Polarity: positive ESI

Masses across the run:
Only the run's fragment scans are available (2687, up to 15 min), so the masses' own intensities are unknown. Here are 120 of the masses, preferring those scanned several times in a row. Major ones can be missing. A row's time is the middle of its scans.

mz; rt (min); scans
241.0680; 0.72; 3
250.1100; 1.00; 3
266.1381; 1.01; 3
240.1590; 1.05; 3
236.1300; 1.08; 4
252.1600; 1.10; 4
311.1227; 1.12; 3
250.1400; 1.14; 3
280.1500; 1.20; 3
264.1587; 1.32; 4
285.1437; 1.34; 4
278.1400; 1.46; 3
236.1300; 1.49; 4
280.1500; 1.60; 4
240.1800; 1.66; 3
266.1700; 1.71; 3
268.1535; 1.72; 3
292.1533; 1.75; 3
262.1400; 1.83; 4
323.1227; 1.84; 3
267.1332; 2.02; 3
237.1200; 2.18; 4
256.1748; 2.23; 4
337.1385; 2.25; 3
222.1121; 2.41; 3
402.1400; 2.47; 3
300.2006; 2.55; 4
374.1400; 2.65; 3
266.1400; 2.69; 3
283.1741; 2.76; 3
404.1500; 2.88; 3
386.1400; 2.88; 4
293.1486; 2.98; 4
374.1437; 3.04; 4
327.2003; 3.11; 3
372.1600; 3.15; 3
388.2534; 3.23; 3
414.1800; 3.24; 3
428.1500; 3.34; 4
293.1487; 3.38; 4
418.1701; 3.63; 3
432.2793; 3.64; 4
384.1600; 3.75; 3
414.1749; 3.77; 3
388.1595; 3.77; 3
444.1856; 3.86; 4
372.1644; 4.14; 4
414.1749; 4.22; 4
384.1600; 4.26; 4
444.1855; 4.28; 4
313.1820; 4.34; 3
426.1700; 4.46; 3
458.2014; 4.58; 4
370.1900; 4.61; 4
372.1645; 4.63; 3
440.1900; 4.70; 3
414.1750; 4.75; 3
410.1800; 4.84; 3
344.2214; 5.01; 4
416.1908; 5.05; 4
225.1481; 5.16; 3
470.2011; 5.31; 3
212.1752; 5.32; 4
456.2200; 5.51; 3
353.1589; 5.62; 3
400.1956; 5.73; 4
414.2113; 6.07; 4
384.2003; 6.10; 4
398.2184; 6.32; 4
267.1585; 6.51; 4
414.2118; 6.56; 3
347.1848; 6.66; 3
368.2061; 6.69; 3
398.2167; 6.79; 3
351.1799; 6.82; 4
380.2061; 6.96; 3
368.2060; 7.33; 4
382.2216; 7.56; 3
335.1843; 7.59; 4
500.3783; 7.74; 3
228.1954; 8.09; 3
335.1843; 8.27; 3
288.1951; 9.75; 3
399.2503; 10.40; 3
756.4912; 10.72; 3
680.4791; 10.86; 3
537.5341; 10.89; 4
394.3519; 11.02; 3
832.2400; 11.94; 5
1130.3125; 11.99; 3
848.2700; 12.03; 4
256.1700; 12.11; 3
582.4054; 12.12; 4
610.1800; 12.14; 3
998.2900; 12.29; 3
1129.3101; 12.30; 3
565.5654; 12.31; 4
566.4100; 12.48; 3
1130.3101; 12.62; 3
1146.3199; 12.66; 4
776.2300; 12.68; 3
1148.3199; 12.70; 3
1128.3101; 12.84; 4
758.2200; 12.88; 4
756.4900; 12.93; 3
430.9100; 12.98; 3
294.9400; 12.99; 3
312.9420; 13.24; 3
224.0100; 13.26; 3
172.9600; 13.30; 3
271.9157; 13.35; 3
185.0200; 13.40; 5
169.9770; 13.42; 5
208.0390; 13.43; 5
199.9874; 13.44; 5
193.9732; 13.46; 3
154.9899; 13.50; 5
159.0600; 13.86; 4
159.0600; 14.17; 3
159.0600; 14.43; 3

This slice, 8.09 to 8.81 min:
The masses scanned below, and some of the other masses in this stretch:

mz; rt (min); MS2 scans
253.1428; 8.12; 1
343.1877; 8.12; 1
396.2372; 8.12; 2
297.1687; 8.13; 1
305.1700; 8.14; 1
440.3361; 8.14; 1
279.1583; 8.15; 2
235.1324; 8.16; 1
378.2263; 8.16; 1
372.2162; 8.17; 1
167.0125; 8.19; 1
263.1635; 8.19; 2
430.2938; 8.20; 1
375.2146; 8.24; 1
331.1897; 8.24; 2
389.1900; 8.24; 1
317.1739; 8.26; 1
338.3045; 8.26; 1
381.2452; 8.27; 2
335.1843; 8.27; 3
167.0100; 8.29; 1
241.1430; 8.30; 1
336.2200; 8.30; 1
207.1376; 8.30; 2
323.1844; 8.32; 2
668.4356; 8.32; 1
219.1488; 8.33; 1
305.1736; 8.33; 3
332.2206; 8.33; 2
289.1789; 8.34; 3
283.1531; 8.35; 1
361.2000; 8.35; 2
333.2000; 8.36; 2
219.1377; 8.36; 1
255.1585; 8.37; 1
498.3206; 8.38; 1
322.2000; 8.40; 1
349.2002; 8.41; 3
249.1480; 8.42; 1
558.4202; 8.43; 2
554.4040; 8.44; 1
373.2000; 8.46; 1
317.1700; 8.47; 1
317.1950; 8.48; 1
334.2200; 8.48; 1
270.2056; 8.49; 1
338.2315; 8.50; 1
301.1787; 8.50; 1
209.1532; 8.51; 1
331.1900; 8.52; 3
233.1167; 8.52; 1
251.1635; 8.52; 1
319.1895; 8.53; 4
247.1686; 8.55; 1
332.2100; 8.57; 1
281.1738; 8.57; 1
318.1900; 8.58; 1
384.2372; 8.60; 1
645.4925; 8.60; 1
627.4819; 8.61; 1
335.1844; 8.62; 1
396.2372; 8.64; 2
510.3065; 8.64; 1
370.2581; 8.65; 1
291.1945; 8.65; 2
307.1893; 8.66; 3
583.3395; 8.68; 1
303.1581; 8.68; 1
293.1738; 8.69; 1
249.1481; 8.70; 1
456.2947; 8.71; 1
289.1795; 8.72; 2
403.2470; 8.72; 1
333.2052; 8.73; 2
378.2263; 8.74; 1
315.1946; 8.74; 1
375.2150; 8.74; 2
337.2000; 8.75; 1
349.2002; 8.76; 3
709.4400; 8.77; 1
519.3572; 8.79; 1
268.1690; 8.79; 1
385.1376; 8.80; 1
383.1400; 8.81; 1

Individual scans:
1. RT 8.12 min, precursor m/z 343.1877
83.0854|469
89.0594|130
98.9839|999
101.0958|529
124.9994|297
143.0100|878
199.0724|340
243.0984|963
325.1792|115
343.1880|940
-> [M+H]+ of C14H31O7P; best candidate, uncertain: bis(2-butoxyethyl) 2-hydroxyethyl phosphate, CCCCOCCOP(=O)(OCCO)OCCOCCCC. Likely class: Organic phosphoric acids and derivatives.
Peak assignments:
83.0854: C6H11+
89.0594: C4H9O2+
98.9839: H4O4P+
101.0958: C6H13O+
124.9994: C2H6O4P+
143.0100: C2H8O5P+
199.0724: C6H16O5P+
243.0984: C8H20O6P+
343.1880: precursor
Chance of each structure for C14H31O7P [M+H]+:
bis(2-butoxyethyl) 2-hydroxyethyl phosphate, CCCCOCCOP(=O)(OCCO)OCCOCCCC 0.60
CCCCOCCOCCOP(=O)(O)OCCOCCCC (in silico) 0.05
something else 0.35

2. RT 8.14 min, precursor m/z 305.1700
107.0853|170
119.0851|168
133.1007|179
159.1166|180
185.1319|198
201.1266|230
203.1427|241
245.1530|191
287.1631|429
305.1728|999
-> Fragments with one fitting formula: 119.0851 C9H11+, 107.0853 C8H11+. No confident formula. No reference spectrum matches.

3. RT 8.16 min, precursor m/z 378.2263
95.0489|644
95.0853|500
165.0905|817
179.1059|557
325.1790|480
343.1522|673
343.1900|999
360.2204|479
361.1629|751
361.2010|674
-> Neutral losses: H2O + NH3 to 343.1900. Fragments with one fitting formula: 95.0853 C7H11+, 95.0489 C6H7O+. No confident formula. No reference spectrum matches.

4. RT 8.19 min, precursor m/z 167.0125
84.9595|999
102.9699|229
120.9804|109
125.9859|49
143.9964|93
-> Reads as inorganic or metal-containing ion.

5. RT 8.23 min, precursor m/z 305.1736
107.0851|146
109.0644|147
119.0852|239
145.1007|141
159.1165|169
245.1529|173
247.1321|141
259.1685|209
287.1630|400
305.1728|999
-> Level 3: related to the [M+H]+ ion of parthenolide, C=C1C(=O)OC2C1CCC(C)=CCCC1(C)OC21, with +C3H4O (+56.0262 Da). (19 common, 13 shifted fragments) That gives C18H24O4 ([M+H]+). The link is tentative.
Peak assignments:
107.0851: C8H11+
109.0644: C7H9O+
119.0852: C9H11+
159.1165: C12H15+
245.1529: C16H21O2+ (C2H4O2 lost)
247.1321: C15H19O3+ (C3H6O lost)
259.1685: C17H23O2+ (CH2O2 lost)
287.1630: C18H23O3+ (H2O lost)
305.1728: precursor

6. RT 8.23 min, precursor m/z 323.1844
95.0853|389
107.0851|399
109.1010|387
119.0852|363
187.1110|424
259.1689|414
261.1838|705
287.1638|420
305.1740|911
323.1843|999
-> Likely formula C18H26O5 ([M+H]+, ion C18H27O5+).
Peak assignments:
95.0853: C7H11+
107.0851: C8H11+
109.1010: C8H13+
119.0852: C9H11+
187.1110: C13H15O+
259.1689: C17H23O2+ (CH2O2 + H2O lost)
261.1838: C17H25O2+ (CH2O3 lost)
287.1638: C18H23O3+ (2 H2O lost)
305.1740: C18H25O4+ (H2O lost)
323.1843: precursor

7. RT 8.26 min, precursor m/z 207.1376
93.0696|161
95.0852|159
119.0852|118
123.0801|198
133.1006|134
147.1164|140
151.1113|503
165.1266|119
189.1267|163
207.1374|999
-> Composition C13H19O2+; not identified further.
Peak assignments:
93.0696: C7H9+
95.0852: C7H11+
119.0852: C9H11+ (C4H8O2 lost)
123.0801: C8H11O+ (C5H8O lost)
147.1164: C11H15+ (C2H4O2 lost)
151.1113: C10H15O+ (C3H4O lost)
165.1266: C11H17O+ (C2H2O lost)
189.1267: C13H17O+ (H2O lost)
207.1374: precursor

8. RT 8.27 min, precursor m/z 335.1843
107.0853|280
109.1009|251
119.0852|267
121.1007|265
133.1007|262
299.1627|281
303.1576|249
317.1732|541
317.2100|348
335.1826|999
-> Composition C19H27O5+; not identified further.
Peak assignments:
107.0853: C8H11+
109.1009: C8H13+
119.0852: C9H11+
299.1627: C19H23O3+ (2 H2O lost)
303.1576: C18H23O4+ (CH4O lost)
317.1732: C19H25O4+ (H2O lost)
335.1826: precursor

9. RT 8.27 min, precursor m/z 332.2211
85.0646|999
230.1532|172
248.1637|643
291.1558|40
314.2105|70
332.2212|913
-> Composition C20H30NO3+; not identified further.
Peak assignments:
85.0646: C5H9O+
230.1532: C15H20NO+
248.1637: C15H22NO2+ (C5H8O lost)
314.2105: C20H28NO2+ (H2O lost)
332.2212: precursor

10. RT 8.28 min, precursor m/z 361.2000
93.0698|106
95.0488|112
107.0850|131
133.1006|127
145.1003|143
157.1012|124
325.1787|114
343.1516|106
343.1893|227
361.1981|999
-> Composition C21H29O5+; not identified further.
Peak assignments:
93.0698: C7H9+
95.0488: C6H7O+
107.0850: C8H11+
157.1012: C12H13+
325.1787: C21H25O3+ (2 H2O lost)
343.1893: C21H27O4+ (H2O lost)
361.1981: precursor

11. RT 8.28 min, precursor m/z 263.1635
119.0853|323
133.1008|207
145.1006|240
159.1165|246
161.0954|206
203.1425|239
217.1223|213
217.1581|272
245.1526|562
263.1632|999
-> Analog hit: parthenolide | C=C1C(=O)OC2C1CCC(C)=CCCC1(C)OC21 | [M+H]+ | delta +14.0157 | +CH2. (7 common, 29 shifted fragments) So [M+H]+ of C16H22O3. Reads as one more CH2 (methylated form or homolog). The scaffold is a hypothesis.
Peak assignments:
119.0853: C9H11+
159.1165: C12H15+
161.0954: C11H13O+
203.1425: C14H19O+ (C2H4O2 lost)
217.1223: C14H17O2+ (C2H6O lost)
217.1581: C15H21O+ (CH2O2 lost)
245.1526: C16H21O2+ (H2O lost)
263.1632: precursor

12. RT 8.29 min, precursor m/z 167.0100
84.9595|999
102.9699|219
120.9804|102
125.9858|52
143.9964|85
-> Probably not a sample metabolite as such: calcium adduct ion, CaC3H8N2O2Na+.

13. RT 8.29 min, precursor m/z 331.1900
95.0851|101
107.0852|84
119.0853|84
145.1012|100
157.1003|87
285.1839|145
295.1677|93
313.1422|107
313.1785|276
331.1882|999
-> Composition C20H27O4+; not identified further.
Peak assignments:
95.0851: C7H11+
107.0852: C8H11+
119.0853: C9H11+
157.1003: C12H13+
285.1839: C19H25O2+ (CH2O2 lost)
295.1677: C20H23O2+ (2 H2O lost)
313.1785: C20H25O3+ (H2O lost)
331.1882: precursor

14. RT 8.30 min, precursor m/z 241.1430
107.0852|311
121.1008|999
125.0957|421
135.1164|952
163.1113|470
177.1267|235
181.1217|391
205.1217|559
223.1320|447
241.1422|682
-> Likely formula C13H20O4 ([M+H]+, ion C13H21O4+).
Peak assignments:
107.0852: C8H11+
125.0957: C8H13O+
135.1164: C10H15+
163.1113: C11H15O+ (C2H6O3 lost)
177.1267: C12H17O+ (CH2O2 + H2O lost)
181.1217: C11H17O2+ (C2H4O2 lost)
205.1217: C13H17O2+ (2 H2O lost)
223.1320: C13H19O3+ (H2O lost)
241.1422: precursor

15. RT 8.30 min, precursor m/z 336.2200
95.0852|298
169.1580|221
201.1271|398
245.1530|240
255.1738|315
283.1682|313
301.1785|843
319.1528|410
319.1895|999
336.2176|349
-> Probably not a sample metabolite as such: calcium adduct ion, CaC18H34NO2+.

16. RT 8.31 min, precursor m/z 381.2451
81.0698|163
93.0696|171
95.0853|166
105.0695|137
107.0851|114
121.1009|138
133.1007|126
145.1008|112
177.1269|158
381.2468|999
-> Formula candidates: C22H37O3S+, score 0.55. If C22H37O3S+: assigned ions: 177.1269 C12H17O+, 107.0851 C8H11+, 105.0695 C8H9+, 95.0853 C7H11+, 93.0696 C7H9+, 81.0698 C6H9+. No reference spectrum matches.

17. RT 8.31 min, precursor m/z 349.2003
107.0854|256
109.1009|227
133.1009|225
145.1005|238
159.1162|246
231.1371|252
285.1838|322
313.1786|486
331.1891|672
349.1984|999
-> Likely formula C20H28O5 ([M+H]+, ion C20H29O5+).
Peak assignments:
107.0854: C8H11+
109.1009: C8H13+
159.1162: C12H15+
231.1371: C15H19O2+
285.1838: C19H25O2+ (CH2O2 + H2O lost)
313.1786: C20H25O3+ (2 H2O lost)
331.1891: C20H27O4+ (H2O lost)
349.1984: precursor

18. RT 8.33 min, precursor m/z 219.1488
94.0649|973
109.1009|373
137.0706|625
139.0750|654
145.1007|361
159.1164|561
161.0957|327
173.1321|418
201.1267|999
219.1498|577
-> Composition C13H19N2O+; not identified further. This scan alone may not settle the call.
Peak assignments:
94.0649: C6H8N+
109.1009: C8H13+
137.0706: C7H9N2O+ (C6H10 lost)
159.1164: C12H15+ (CH4N2O lost)
161.0957: C11H13O+ (C2H6N2 lost)
219.1498: precursor

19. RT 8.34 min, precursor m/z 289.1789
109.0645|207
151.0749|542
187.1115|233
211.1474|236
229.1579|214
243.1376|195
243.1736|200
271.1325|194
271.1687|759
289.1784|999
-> Composition C18H25O3+; not identified further.
Peak assignments:
109.0645: C7H9O+
151.0749: C9H11O2+
187.1115: C13H15O+
211.1474: C16H19+ (C2H6O3 lost)
229.1579: C16H21O+ (C2H4O2 lost)
243.1376: C16H19O2+ (C2H6O lost)
243.1736: C17H23O+ (CH2O2 lost)
271.1687: C18H23O2+ (H2O lost)
289.1784: precursor

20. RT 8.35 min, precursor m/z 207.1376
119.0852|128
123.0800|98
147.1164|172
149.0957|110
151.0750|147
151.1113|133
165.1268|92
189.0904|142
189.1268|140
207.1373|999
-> Composition C13H19O2+; not identified further.
Peak assignments:
119.0852: C9H11+ (C4H8O2 lost)
123.0800: C8H11O+ (C5H8O lost)
147.1164: C11H15+ (C2H4O2 lost)
149.0957: C10H13O+ (C3H6O lost)
151.0750: C9H11O2+ (C4H8 lost)
151.1113: C10H15O+ (C3H4O lost)
165.1268: C11H17O+ (C2H2O lost)
189.1268: C13H17O+ (H2O lost)
207.1373: precursor

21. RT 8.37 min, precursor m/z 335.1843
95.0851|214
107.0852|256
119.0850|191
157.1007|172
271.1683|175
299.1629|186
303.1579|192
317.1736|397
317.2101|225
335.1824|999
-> Composition C19H27O5+; not identified further.
Peak assignments:
95.0851: C7H11+
107.0852: C8H11+
119.0850: C9H11+
157.1007: C12H13+
271.1683: C18H23O2+ (CH2O2 + H2O lost)
299.1629: C19H23O3+ (2 H2O lost)
303.1579: C18H23O4+ (CH4O lost)
317.1736: C19H25O4+ (H2O lost)
335.1824: precursor

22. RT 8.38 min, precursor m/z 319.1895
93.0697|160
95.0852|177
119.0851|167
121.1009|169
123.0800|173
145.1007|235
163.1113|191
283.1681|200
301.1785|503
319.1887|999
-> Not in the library, but it fragments like parthenolide (C=C1C(=O)OC2C1CCC(C)=CCCC1(C)OC21) offset by +70.0419 = +C4H6O. (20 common, 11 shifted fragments) Ion C19H27O4+, neutral C19H26O4. The formula is firmer than the structure.
Peak assignments:
93.0697: C7H9+
95.0852: C7H11+
119.0851: C9H11+
123.0800: C8H11O+
163.1113: C11H15O+
283.1681: C19H23O2+ (2 H2O lost)
301.1785: C19H25O3+ (H2O lost)
319.1887: precursor

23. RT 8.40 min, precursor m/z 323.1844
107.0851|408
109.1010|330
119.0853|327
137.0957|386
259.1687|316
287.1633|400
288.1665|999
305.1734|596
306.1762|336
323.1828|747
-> Composition C18H27O5+; not identified further.
Peak assignments:
107.0851: C8H11+
109.1010: C8H13+
119.0853: C9H11+
137.0957: C9H13O+
259.1687: C17H23O2+ (CH2O2 + H2O lost)
287.1633: C18H23O3+ (2 H2O lost)
305.1734: C18H25O4+ (H2O lost)
323.1828: precursor

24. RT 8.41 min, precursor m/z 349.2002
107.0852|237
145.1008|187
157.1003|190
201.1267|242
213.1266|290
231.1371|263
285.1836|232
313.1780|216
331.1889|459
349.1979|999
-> Composition C20H29O5+; not identified further.
Peak assignments:
107.0852: C8H11+
157.1003: C12H13+
201.1267: C14H17O+
213.1266: C15H17O+
231.1371: C15H19O2+
285.1836: C19H25O2+ (CH2O2 + H2O lost)
313.1780: C20H25O3+ (2 H2O lost)
331.1889: C20H27O4+ (H2O lost)
349.1979: precursor

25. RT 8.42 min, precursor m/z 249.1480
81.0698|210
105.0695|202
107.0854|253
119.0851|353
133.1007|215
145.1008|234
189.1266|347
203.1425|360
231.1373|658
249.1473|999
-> Likely formula C15H20O3 ([M+H]+, ion C15H21O3+). Likely class: Prenol lipids.
Peak assignments:
81.0698: C6H9+
105.0695: C8H9+
107.0854: C8H11+
119.0851: C9H11+
189.1266: C13H17O+ (C2H4O2 lost)
203.1425: C14H19O+ (CH2O2 lost)
231.1373: C15H19O2+ (H2O lost)
249.1473: precursor

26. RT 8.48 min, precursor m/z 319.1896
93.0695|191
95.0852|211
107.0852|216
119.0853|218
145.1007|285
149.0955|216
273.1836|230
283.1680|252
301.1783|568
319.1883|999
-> Composition C19H27O4+; not identified further.
Peak assignments:
93.0695: C7H9+
95.0852: C7H11+
107.0852: C8H11+
119.0853: C9H11+
149.0955: C10H13O+
273.1836: C18H25O2+ (CH2O2 lost)
283.1680: C19H23O2+ (2 H2O lost)
301.1783: C19H25O3+ (H2O lost)
319.1883: precursor

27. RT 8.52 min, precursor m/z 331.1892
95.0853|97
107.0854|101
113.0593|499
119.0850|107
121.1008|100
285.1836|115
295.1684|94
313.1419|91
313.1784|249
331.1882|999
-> Composition C20H27O4+; not identified further.
Peak assignments:
95.0853: C7H11+
107.0854: C8H11+
113.0593: C6H9O2+
119.0850: C9H11+
285.1836: C19H25O2+ (CH2O2 lost)
295.1684: C20H23O2+ (2 H2O lost)
313.1784: C20H25O3+ (H2O lost)
331.1882: precursor

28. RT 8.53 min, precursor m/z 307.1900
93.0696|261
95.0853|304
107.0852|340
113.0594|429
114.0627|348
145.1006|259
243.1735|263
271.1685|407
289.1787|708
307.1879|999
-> Composition C18H27O4+; not identified further.
Peak assignments:
93.0696: C7H9+
95.0853: C7H11+
107.0852: C8H11+
113.0594: C6H9O2+
243.1735: C17H23O+ (CH2O2 + H2O lost)
271.1685: C18H23O2+ (2 H2O lost)
289.1787: C18H25O3+ (H2O lost)
307.1879: precursor

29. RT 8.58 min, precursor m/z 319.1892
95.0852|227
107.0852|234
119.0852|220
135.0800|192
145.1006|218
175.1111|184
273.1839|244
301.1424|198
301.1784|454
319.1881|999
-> Composition C19H27O4+; not identified further.
Peak assignments:
95.0852: C7H11+
107.0852: C8H11+
119.0852: C9H11+
135.0800: C9H11O+
175.1111: C12H15O+
273.1839: C18H25O2+ (CH2O2 lost)
301.1784: C19H25O3+ (H2O lost)
319.1881: precursor

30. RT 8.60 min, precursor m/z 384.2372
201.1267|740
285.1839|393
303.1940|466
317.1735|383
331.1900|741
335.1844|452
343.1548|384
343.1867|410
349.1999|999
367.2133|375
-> Likely CC1CCC2(C)C(CC(O)C(O)C23CO3)C1(C)CCC1=CC(O)OC1=O (C20H30O6, [M+NH4]+).
Peak assignments:
201.1267: C14H17O+
285.1839: C19H25O2+
303.1940: C19H27O3+
317.1735: C19H25O4+
331.1900: C20H27O4+ (2 H2O + NH3 lost)
335.1844: C19H27O5+
349.1999: C20H29O5+ (H2O + NH3 lost)
Chance of each structure for C20H30O6 [M+NH4]+:
CC1CCC2(C)C(CC(O)C(O)C23CO3)C1(C)CCC1=CC(O)OC1=O 0.83
something else 0.17

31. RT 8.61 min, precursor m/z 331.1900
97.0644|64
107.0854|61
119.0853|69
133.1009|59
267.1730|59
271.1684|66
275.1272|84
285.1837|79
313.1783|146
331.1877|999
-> Composition C20H27O4+; not identified further.
Peak assignments:
97.0644: C6H9O+
107.0854: C8H11+
119.0853: C9H11+
267.1730: C19H23O+ (CH2O2 + H2O lost)
271.1684: C18H23O2+ (C2H4O2 lost)
275.1272: C16H19O4+ (C4H8 lost)
285.1837: C19H25O2+ (CH2O2 lost)
313.1783: C20H25O3+ (H2O lost)
331.1877: precursor

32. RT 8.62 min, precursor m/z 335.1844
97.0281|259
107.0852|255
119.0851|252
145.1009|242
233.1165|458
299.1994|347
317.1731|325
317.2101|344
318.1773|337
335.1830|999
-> Composition C19H27O5+; not identified further.
Peak assignments:
97.0281: C5H5O2+
107.0852: C8H11+
119.0851: C9H11+
233.1165: C14H17O3+
317.1731: C19H25O4+ (H2O lost)
335.1830: precursor

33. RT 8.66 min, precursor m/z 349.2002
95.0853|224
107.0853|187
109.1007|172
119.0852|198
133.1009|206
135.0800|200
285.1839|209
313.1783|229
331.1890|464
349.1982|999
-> Composition C20H29O5+; not identified further.
Peak assignments:
95.0853: C7H11+
107.0853: C8H11+
109.1007: C8H13+
119.0852: C9H11+
135.0800: C9H11O+
285.1839: C19H25O2+ (CH2O2 + H2O lost)
313.1783: C20H25O3+ (2 H2O lost)
331.1890: C20H27O4+ (H2O lost)
349.1982: precursor

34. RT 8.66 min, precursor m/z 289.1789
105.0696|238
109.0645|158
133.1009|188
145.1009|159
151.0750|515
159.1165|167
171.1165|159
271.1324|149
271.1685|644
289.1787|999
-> Composition C18H25O3+; not identified further.
Peak assignments:
105.0696: C8H9+
109.0645: C7H9O+
151.0750: C9H11O2+
159.1165: C12H15+
171.1165: C13H15+
271.1685: C18H23O2+ (H2O lost)
289.1787: precursor

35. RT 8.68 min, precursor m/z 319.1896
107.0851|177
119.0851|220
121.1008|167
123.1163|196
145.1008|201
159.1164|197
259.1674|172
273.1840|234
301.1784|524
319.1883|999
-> Composition C19H27O4+; not identified further.
Peak assignments:
107.0851: C8H11+
119.0851: C9H11+
123.1163: C9H15+
159.1164: C12H15+
273.1840: C18H25O2+ (CH2O2 lost)
301.1784: C19H25O3+ (H2O lost)
319.1883: precursor

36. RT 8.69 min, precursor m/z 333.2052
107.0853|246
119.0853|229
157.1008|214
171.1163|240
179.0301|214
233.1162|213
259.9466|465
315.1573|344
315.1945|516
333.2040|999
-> Composition C20H29O4+; not identified further.
Peak assignments:
107.0853: C8H11+
119.0853: C9H11+
157.1008: C12H13+
171.1163: C13H15+
233.1162: C14H17O3+
315.1945: C20H27O3+ (H2O lost)
333.2040: precursor

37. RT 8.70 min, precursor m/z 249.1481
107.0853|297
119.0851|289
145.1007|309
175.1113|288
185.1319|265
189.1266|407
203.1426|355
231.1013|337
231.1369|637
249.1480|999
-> Composition C15H21O3+; not identified further. Likely class: Prenol lipids.
Peak assignments:
107.0853: C8H11+
119.0851: C9H11+
175.1113: C12H15O+ (C3H6O2 lost)
185.1319: C14H17+ (CH2O2 + H2O lost)
189.1266: C13H17O+ (C2H4O2 lost)
203.1426: C14H19O+ (CH2O2 lost)
231.1369: C15H19O2+ (H2O lost)
249.1480: precursor

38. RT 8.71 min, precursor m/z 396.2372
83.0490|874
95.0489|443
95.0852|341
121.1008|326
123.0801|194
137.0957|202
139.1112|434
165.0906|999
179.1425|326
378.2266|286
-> Composition C21H34NO6+; not identified further.
Peak assignments:
83.0490: C5H7O+
95.0489: C6H7O+
95.0852: C7H11+
123.0801: C8H11O+
137.0957: C9H13O+
139.1112: C9H15O+
165.0906: C10H13O2+
179.1425: C12H19O+
378.2266: C21H32NO5+ (H2O lost)

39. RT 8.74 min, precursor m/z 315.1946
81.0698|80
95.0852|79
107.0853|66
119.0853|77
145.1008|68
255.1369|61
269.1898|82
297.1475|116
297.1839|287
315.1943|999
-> Composition C20H27O3+; not identified further.
Peak assignments:
81.0698: C6H9+
95.0852: C7H11+
107.0853: C8H11+
119.0853: C9H11+
255.1369: C17H19O2+ (C3H8O lost)
269.1898: C19H25O+ (CH2O2 lost)
297.1839: C20H25O2+ (H2O lost)
315.1943: precursor

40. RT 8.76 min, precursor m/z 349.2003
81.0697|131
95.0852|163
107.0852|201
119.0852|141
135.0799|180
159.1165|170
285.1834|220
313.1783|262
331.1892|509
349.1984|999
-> Likely formula C20H28O5 ([M+H]+, ion C20H29O5+).
Peak assignments:
81.0697: C6H9+
95.0852: C7H11+
107.0852: C8H11+
119.0852: C9H11+
135.0799: C9H11O+
159.1165: C12H15+
285.1834: C19H25O2+ (CH2O2 + H2O lost)
313.1783: C20H25O3+ (2 H2O lost)
331.1892: C20H27O4+ (H2O lost)
349.1984: precursor

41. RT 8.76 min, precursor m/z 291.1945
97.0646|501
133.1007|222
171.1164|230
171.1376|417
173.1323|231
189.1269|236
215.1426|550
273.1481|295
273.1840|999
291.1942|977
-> Composition C18H27O3+; not identified further.
Peak assignments:
97.0646: C6H9O+
171.1164: C13H15+
171.1376: C10H19O2+
173.1323: C13H17+
189.1269: C13H17O+
215.1426: C15H19O+ (C3H8O2 lost)
273.1840: C18H25O2+ (H2O lost)
291.1942: precursor

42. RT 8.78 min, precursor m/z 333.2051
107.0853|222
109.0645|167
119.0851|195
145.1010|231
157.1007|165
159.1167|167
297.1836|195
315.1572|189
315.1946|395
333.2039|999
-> Likely formula C20H28O4 ([M+H]+, ion C20H29O4+).
Peak assignments:
107.0853: C8H11+
109.0645: C7H9O+
119.0851: C9H11+
157.1007: C12H13+
159.1167: C12H15+
297.1836: C20H25O2+ (2 H2O lost)
315.1946: C20H27O3+ (H2O lost)
333.2039: precursor

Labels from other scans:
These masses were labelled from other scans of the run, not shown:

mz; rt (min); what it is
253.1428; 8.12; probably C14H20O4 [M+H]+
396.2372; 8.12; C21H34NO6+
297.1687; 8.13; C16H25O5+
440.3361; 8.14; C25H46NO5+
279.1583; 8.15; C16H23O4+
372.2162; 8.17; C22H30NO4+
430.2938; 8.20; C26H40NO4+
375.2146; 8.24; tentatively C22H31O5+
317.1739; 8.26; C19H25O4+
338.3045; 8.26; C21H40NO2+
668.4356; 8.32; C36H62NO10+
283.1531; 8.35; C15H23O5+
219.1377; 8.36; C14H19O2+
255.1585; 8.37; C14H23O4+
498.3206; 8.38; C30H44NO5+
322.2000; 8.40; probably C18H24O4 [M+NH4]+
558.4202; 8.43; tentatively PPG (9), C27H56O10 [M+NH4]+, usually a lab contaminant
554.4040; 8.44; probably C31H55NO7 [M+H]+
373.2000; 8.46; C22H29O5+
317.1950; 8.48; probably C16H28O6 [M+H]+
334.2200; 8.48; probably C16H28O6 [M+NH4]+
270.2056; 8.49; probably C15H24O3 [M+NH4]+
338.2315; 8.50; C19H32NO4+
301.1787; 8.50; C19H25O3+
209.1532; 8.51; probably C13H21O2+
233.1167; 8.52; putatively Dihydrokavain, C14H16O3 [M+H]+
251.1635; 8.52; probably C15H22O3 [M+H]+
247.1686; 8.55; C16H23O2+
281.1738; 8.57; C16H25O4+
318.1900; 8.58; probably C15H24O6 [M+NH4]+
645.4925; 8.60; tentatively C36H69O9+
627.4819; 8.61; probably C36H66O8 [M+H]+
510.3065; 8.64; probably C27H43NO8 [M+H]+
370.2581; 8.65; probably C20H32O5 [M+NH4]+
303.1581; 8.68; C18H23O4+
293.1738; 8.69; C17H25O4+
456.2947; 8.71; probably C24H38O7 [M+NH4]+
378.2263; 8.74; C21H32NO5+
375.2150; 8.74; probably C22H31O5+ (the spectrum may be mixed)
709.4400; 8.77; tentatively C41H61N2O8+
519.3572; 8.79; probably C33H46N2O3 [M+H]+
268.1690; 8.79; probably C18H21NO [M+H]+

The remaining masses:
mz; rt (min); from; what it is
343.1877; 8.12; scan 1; tentatively bis(2-butoxyethyl) 2-hydroxyethyl phosphate, C14H31O7P [M+H]+, usually a lab contaminant
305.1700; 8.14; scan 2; no label
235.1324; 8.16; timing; probably [M+H-H2O]+ of the molecule that gives 253.1428 (C14H20O4)
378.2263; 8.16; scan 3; no label
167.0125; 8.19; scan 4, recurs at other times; probably an inorganic or metal-containing ion (perhaps background, or a peak's tail)
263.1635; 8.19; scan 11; probably C16H22O3 [M+H]+
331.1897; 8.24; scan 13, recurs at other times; C20H27O4+ (perhaps background, or a peak's tail)
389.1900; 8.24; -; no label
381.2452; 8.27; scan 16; no label
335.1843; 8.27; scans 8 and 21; C19H27O5+
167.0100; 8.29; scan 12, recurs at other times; probably a calcium adduct ion (perhaps background, or a peak's tail)
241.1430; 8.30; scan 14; probably C13H20O4 [M+H]+
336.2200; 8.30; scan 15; probably a calcium adduct ion
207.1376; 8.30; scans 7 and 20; C13H19O2+
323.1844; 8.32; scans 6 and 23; probably C18H26O5 [M+H]+
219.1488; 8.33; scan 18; probably C13H19N2O+
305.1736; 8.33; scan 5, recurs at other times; probably C18H24O4 [M+H]+ (perhaps background, or a peak's tail)
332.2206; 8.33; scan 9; C20H30NO3+
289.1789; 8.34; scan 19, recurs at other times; C18H25O3+ (perhaps background, or a peak's tail)
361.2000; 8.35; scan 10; C21H29O5+
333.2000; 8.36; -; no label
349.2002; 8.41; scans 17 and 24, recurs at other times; probably C20H28O5 [M+H]+ (perhaps background, or a peak's tail)
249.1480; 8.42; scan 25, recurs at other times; probably C15H20O3 [M+H]+ (perhaps background, or a peak's tail)
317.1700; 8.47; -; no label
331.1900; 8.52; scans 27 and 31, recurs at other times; C20H27O4+ (perhaps background, or a peak's tail)
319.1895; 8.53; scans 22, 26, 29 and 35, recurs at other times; C19H27O4+ (perhaps background, or a peak's tail)
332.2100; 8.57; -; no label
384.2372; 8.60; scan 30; likely CC1CCC2(C)C(CC(O)C(O)C23CO3)C1(C)CCC1=CC(O)OC1=O, C20H30O6 [M+NH4]+
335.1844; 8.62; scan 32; C19H27O5+
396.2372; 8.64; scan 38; C21H34NO6+
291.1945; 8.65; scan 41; C18H27O3+
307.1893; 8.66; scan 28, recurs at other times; C18H27O4+ (perhaps background, or a peak's tail)
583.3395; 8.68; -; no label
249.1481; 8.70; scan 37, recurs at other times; C15H21O3+ (perhaps background, or a peak's tail)
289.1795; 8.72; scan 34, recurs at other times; C18H25O3+ (perhaps background, or a peak's tail)
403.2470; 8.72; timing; probably [M+H-2H2O]+ of the molecule that gives 456.2947 (C24H38O7)
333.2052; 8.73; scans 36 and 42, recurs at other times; probably C20H28O4 [M+H]+ (perhaps background, or a peak's tail)
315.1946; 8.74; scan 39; C20H27O3+
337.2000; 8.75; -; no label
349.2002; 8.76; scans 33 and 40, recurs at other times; probably C20H28O5 [M+H]+ (perhaps background, or a peak's tail)
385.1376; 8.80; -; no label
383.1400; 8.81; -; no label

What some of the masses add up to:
- At 8.12 min, 2 masses probably come from one molecule, C14H20O4: 253.1428 [M+H]+ and 235.1324 [M+H-H2O]+.
- At 8.71 min, 2 masses probably come from one molecule, C24H38O7: 456.2947 [M+NH4]+ and 403.2470 [M+H-2H2O]+.